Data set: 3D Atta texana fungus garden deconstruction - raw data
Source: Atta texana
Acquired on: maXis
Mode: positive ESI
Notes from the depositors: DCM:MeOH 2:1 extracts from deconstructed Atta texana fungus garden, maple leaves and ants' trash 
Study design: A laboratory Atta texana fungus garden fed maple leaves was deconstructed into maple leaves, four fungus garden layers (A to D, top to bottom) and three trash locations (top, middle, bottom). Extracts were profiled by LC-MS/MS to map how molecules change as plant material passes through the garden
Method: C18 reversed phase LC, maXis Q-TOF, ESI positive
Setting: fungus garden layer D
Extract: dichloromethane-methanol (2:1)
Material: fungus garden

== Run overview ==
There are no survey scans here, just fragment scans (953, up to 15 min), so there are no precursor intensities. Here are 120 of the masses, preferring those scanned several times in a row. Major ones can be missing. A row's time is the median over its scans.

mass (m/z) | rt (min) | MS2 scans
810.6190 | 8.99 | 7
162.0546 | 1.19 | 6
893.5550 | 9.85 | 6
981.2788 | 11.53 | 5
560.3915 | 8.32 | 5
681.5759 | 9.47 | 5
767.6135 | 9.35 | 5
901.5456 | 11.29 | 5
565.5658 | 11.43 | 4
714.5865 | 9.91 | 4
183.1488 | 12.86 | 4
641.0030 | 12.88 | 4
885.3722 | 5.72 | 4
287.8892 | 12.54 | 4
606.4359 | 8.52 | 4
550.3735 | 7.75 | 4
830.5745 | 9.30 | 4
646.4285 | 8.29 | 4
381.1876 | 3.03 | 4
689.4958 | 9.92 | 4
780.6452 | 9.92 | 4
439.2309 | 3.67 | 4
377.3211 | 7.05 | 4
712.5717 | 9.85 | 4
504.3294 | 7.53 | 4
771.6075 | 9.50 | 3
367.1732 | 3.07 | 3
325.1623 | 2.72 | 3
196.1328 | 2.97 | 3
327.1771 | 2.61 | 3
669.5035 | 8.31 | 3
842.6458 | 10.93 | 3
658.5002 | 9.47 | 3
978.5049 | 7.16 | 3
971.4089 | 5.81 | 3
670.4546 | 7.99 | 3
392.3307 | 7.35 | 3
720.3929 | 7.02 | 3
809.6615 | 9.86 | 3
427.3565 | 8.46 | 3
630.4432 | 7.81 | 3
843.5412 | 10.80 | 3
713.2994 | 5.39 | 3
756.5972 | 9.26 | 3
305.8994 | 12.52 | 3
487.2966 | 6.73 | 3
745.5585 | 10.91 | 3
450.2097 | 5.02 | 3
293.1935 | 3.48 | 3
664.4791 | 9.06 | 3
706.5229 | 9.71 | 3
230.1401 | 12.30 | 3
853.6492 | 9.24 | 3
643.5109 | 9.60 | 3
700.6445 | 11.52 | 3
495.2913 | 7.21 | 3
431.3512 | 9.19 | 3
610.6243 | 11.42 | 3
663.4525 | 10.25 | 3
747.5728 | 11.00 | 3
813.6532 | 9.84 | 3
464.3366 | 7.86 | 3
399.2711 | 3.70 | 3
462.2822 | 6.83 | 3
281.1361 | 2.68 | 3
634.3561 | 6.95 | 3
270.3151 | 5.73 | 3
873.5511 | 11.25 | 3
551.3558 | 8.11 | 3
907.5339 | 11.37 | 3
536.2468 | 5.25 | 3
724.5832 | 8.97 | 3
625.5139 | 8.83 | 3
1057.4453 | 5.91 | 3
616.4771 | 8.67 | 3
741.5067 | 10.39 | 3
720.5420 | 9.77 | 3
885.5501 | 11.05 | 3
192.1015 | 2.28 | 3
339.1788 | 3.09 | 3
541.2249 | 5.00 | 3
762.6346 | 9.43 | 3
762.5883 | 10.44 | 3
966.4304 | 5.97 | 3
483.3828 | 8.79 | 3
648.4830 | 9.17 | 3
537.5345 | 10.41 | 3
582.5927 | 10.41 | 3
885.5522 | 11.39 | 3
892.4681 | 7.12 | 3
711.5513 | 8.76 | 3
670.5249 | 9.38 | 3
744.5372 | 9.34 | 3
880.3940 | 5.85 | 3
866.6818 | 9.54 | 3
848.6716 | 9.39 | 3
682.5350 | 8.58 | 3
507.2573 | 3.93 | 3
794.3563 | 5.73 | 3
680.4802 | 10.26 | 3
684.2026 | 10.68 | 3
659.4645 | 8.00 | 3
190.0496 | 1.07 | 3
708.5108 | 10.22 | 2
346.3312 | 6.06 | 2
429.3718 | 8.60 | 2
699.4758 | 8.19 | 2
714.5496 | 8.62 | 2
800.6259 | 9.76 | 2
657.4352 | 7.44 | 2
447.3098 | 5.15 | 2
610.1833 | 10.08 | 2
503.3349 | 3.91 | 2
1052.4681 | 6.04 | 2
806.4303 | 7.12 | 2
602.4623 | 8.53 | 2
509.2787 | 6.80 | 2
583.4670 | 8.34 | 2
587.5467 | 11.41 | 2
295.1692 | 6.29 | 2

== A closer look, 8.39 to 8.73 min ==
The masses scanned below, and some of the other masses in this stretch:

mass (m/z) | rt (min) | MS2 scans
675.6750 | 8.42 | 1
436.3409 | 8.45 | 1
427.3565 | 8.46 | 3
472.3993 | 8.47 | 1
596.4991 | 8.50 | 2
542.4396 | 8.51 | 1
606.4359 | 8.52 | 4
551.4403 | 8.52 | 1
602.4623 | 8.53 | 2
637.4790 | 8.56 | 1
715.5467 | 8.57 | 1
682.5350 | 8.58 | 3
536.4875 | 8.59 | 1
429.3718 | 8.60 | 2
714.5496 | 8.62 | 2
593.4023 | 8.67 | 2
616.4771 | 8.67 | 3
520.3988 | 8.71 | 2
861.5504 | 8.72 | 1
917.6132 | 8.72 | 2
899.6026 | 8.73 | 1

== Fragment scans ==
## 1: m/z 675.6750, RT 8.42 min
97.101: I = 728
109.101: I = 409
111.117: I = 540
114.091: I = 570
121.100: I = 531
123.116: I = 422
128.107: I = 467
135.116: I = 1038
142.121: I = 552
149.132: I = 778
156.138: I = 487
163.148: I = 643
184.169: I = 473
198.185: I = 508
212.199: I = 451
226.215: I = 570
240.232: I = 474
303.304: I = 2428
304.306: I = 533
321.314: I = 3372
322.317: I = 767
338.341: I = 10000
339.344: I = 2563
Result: Composition C44H87N2O2+; not identified further. (p = 1.00) Class: Fatty Acyls.

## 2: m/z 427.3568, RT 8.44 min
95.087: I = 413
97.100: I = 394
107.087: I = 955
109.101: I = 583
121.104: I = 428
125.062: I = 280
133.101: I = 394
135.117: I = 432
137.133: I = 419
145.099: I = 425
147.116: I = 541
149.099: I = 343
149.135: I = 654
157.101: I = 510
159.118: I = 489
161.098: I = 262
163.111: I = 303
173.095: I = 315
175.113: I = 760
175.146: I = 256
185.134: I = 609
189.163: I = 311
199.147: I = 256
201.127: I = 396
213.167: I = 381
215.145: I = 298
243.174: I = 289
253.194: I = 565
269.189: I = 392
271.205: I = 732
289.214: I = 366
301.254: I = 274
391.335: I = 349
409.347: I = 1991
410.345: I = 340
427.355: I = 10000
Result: Precursor loses H2O to 409.347, 2 H2O to 391.335. C29H47O2+; most likely C29H46O2 as [M+H]+. No structure assigned.

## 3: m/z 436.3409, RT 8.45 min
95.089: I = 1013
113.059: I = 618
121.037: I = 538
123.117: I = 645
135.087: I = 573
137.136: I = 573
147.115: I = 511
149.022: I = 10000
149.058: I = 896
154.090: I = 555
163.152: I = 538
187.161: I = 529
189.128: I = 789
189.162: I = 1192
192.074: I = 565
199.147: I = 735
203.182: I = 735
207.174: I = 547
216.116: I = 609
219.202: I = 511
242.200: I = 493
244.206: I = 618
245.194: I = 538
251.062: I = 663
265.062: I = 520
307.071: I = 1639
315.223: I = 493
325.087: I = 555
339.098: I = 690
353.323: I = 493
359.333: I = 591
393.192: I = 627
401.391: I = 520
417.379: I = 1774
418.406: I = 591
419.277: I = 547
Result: Best ion formula, uncertain: C26H46NO4+. Some main peaks are unassigned, so the spectrum may be mixed.

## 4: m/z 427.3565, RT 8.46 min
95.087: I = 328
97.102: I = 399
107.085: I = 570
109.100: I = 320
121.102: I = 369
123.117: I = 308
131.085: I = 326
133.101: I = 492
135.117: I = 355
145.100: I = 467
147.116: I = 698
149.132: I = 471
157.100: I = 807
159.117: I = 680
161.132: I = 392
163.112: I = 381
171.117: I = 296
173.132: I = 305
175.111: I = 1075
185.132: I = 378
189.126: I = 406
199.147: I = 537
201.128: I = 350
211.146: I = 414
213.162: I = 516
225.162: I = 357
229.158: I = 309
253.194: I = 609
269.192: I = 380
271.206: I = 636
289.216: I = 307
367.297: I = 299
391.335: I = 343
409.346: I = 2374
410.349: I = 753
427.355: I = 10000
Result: Precursor loses H2O to 409.346, 2 H2O to 391.335. C29H47O2+; most likely C29H46O2 as [M+H]+. No structure assigned. (p = 0.79) Class: Steroids and steroid derivatives.

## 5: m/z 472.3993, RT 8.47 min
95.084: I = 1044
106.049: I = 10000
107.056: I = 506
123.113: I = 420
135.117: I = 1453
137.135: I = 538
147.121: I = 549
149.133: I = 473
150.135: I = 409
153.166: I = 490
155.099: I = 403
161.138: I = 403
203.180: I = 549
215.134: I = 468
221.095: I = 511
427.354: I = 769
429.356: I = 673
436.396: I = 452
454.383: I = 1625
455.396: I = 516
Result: Composition C27H54NO5+; not identified further. (p = 0.99)

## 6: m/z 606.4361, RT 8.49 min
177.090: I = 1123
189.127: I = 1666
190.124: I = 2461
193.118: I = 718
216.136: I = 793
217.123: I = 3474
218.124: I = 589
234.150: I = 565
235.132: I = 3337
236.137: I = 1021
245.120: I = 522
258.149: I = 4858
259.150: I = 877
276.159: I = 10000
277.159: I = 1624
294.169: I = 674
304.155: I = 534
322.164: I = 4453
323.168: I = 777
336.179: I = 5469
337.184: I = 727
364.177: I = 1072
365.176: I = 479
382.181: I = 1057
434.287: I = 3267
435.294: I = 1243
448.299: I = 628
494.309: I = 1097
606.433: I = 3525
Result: Best ion formula, uncertain: C35H60NO7+. A better scan would help confirm this. (p = 0.72)

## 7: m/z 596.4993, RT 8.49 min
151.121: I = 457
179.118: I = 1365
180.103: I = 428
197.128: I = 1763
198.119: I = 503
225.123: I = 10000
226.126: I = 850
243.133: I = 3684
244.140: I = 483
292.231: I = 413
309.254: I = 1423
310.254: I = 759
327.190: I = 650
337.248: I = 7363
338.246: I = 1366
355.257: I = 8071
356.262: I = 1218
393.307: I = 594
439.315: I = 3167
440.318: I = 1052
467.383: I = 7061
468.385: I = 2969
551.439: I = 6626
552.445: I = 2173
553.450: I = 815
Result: Formula candidates: C34H66N3O5+, score 0.13.

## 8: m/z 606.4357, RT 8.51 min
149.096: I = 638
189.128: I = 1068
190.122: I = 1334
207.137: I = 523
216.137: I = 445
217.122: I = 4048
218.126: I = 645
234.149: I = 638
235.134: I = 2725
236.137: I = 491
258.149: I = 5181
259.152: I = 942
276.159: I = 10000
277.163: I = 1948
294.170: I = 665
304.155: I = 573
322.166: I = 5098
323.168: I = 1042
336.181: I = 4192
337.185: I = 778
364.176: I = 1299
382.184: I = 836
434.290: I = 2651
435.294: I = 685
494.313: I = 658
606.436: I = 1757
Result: Best ion formula, uncertain: C35H60NO7+. A better scan would help confirm this. (p = 0.77)

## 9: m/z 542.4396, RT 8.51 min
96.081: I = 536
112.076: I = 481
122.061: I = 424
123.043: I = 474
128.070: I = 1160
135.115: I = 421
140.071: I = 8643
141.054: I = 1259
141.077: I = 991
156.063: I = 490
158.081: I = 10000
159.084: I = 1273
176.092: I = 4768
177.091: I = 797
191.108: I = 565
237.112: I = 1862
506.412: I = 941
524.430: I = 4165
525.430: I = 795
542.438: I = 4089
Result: Best ion formula, uncertain: C31H60NO6+. This ion alone may not settle the call. (p = 0.53)

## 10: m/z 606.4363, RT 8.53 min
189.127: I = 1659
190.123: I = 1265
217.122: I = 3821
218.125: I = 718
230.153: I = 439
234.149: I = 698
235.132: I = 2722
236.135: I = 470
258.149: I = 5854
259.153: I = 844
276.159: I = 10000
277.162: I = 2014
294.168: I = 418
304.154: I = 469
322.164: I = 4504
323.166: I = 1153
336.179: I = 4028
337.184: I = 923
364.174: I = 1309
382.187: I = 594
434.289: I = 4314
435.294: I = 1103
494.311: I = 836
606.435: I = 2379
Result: Best ion formula, uncertain: C35H60NO7+. A better scan would help confirm this. (p = 0.73)

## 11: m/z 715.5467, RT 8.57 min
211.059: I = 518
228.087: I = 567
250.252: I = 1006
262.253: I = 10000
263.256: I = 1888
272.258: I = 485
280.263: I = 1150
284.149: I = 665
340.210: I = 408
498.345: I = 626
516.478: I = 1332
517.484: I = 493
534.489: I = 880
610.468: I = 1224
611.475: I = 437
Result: Formula candidates: C39H75N2O9+, score 0.44.

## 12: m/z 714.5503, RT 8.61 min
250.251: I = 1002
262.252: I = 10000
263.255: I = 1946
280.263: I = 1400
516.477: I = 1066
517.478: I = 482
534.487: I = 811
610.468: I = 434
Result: A weak lead: HexCer 34:2;O3, C40H75NO9, [M+H]+. (p = 0.52)

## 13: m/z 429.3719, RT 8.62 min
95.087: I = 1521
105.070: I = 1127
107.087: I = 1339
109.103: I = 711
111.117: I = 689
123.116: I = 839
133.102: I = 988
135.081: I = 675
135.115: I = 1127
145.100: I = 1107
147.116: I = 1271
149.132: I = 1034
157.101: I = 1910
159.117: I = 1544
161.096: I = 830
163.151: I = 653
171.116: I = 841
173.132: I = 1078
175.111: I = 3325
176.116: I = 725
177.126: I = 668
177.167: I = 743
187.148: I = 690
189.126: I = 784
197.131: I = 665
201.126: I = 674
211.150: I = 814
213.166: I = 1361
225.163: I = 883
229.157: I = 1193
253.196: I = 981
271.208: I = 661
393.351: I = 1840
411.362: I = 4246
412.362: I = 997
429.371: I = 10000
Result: Precursor loses H2O to 411.362, 2 H2O to 393.351. Tentatively CCC(CCC(C)C1CCC2C3C(=O)C=C4CC(O)CCC4(C)C3CCC12C)C(C)C or a related isomer (C29H48O2, [M+H]+). (p = 0.50). Class: Steroids and steroid derivatives.
Candidates for C29H48O2 [M+H]+, with the chance of each: 24% CCC(CCC(C)C1CCC2C3C(=O)C=C4CC(O)CCC4(C)C3CCC12C)C(C)C | 10% 6alpha-hydroxystigmast-4-en-3-one, CCC(CCC(C)C1CCC2C3CC(O)C4=CC(=O)CCC4(C)C3CCC12C)C(C)C | 5% CCC(CCC(C)C1CCC2C3C(C=O)=C4CC(O)CCC4(C)C3CCC12C)C(C)C | 61% none of these

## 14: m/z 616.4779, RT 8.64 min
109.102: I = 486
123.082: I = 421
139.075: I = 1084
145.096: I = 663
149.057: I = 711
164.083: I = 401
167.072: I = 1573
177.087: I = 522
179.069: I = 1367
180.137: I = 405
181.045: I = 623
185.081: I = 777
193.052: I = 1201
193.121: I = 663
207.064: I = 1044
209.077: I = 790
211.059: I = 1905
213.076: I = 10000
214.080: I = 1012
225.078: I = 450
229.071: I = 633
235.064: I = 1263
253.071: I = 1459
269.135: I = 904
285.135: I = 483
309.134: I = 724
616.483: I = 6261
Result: Reads as siloxane background ion. A better scan would help confirm this. (p = 0.93)

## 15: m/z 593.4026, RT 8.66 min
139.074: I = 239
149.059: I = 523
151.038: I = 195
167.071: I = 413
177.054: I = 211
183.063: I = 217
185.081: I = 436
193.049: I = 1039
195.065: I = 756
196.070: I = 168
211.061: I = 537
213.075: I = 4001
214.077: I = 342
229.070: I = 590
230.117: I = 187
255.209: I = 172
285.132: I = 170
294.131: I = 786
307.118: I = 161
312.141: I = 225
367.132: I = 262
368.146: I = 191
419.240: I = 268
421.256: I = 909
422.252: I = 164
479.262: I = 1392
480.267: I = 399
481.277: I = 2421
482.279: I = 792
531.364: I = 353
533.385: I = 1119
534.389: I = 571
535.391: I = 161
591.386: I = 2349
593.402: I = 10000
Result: Tentatively tris(2-ethylhexyl) 2-acetyloxypropane-1,2,3-tricarboxylate, CCCCC(CC)COC(=O)CC(CC(=O)OCC(CC)CCCC)(OC(C)=O)C(=O)OCC(CC)CCCC (C32H58O8, [M+Na]+). (p = 0.55). Class: Carboxylic acids and derivatives.
Candidates for C32H58O8 [M+Na]+, with the chance of each: 55% tris(2-ethylhexyl) 2-acetyloxypropane-1,2,3-tricarboxylate, CCCCC(CC)COC(=O)CC(CC(=O)OCC(CC)CCCC)(OC(C)=O)C(=O)OCC(CC)CCCC | 6% CC(=O)OC(CC(=O)OCCCCCC(C)C)(CC(=O)OCCCCCC(C)C)C(=O)OCCCCCC(C)C | 39% none of these

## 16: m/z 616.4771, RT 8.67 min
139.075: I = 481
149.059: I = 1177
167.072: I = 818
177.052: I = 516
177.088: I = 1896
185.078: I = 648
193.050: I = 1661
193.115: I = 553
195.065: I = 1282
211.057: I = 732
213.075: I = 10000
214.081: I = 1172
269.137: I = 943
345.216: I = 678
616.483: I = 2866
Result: Reads as siloxane background ion. A better scan would help confirm this. (p = 0.93)

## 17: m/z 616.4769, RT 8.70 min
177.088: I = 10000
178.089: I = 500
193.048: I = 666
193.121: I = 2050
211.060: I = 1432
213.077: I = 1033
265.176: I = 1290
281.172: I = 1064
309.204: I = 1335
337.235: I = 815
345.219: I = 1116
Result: Reads as siloxane background ion. A better scan would help confirm this. (p = 0.93)

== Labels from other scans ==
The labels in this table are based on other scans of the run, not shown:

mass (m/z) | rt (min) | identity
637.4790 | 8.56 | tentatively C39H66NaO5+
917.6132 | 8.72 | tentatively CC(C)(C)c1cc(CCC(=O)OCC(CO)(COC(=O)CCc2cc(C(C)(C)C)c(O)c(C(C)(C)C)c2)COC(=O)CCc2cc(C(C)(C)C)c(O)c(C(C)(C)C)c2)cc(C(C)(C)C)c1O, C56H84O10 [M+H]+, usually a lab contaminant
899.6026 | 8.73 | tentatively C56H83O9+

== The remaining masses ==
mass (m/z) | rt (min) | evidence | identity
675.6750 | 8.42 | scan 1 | C44H87N2O2+
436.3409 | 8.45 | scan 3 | tentatively C26H46NO4+ (the spectrum may be mixed)
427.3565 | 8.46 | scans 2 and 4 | probably C29H46O2 [M+H]+
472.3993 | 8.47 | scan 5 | C27H54NO5+
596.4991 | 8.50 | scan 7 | no label
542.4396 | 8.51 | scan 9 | tentatively C31H60NO6+
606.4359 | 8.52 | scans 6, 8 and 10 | tentatively C35H60NO7+
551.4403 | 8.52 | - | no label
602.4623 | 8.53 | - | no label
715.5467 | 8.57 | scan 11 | no label
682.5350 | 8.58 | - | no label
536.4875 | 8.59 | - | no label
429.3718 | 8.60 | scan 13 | tentatively CCC(CCC(C)C1CCC2C3C(=O)C=C4CC(O)CCC4(C)C3CCC12C)C(C)C or an isomer, C29H48O2 [M+H]+
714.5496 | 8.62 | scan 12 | tentatively HexCer 34:2;O3, C40H75NO9 [M+H]+
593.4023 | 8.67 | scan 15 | tentatively tris(2-ethylhexyl) 2-acetyloxypropane-1,2,3-tricarboxylate, C32H58O8 [M+Na]+, usually a lab contaminant
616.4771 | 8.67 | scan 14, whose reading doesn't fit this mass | no label
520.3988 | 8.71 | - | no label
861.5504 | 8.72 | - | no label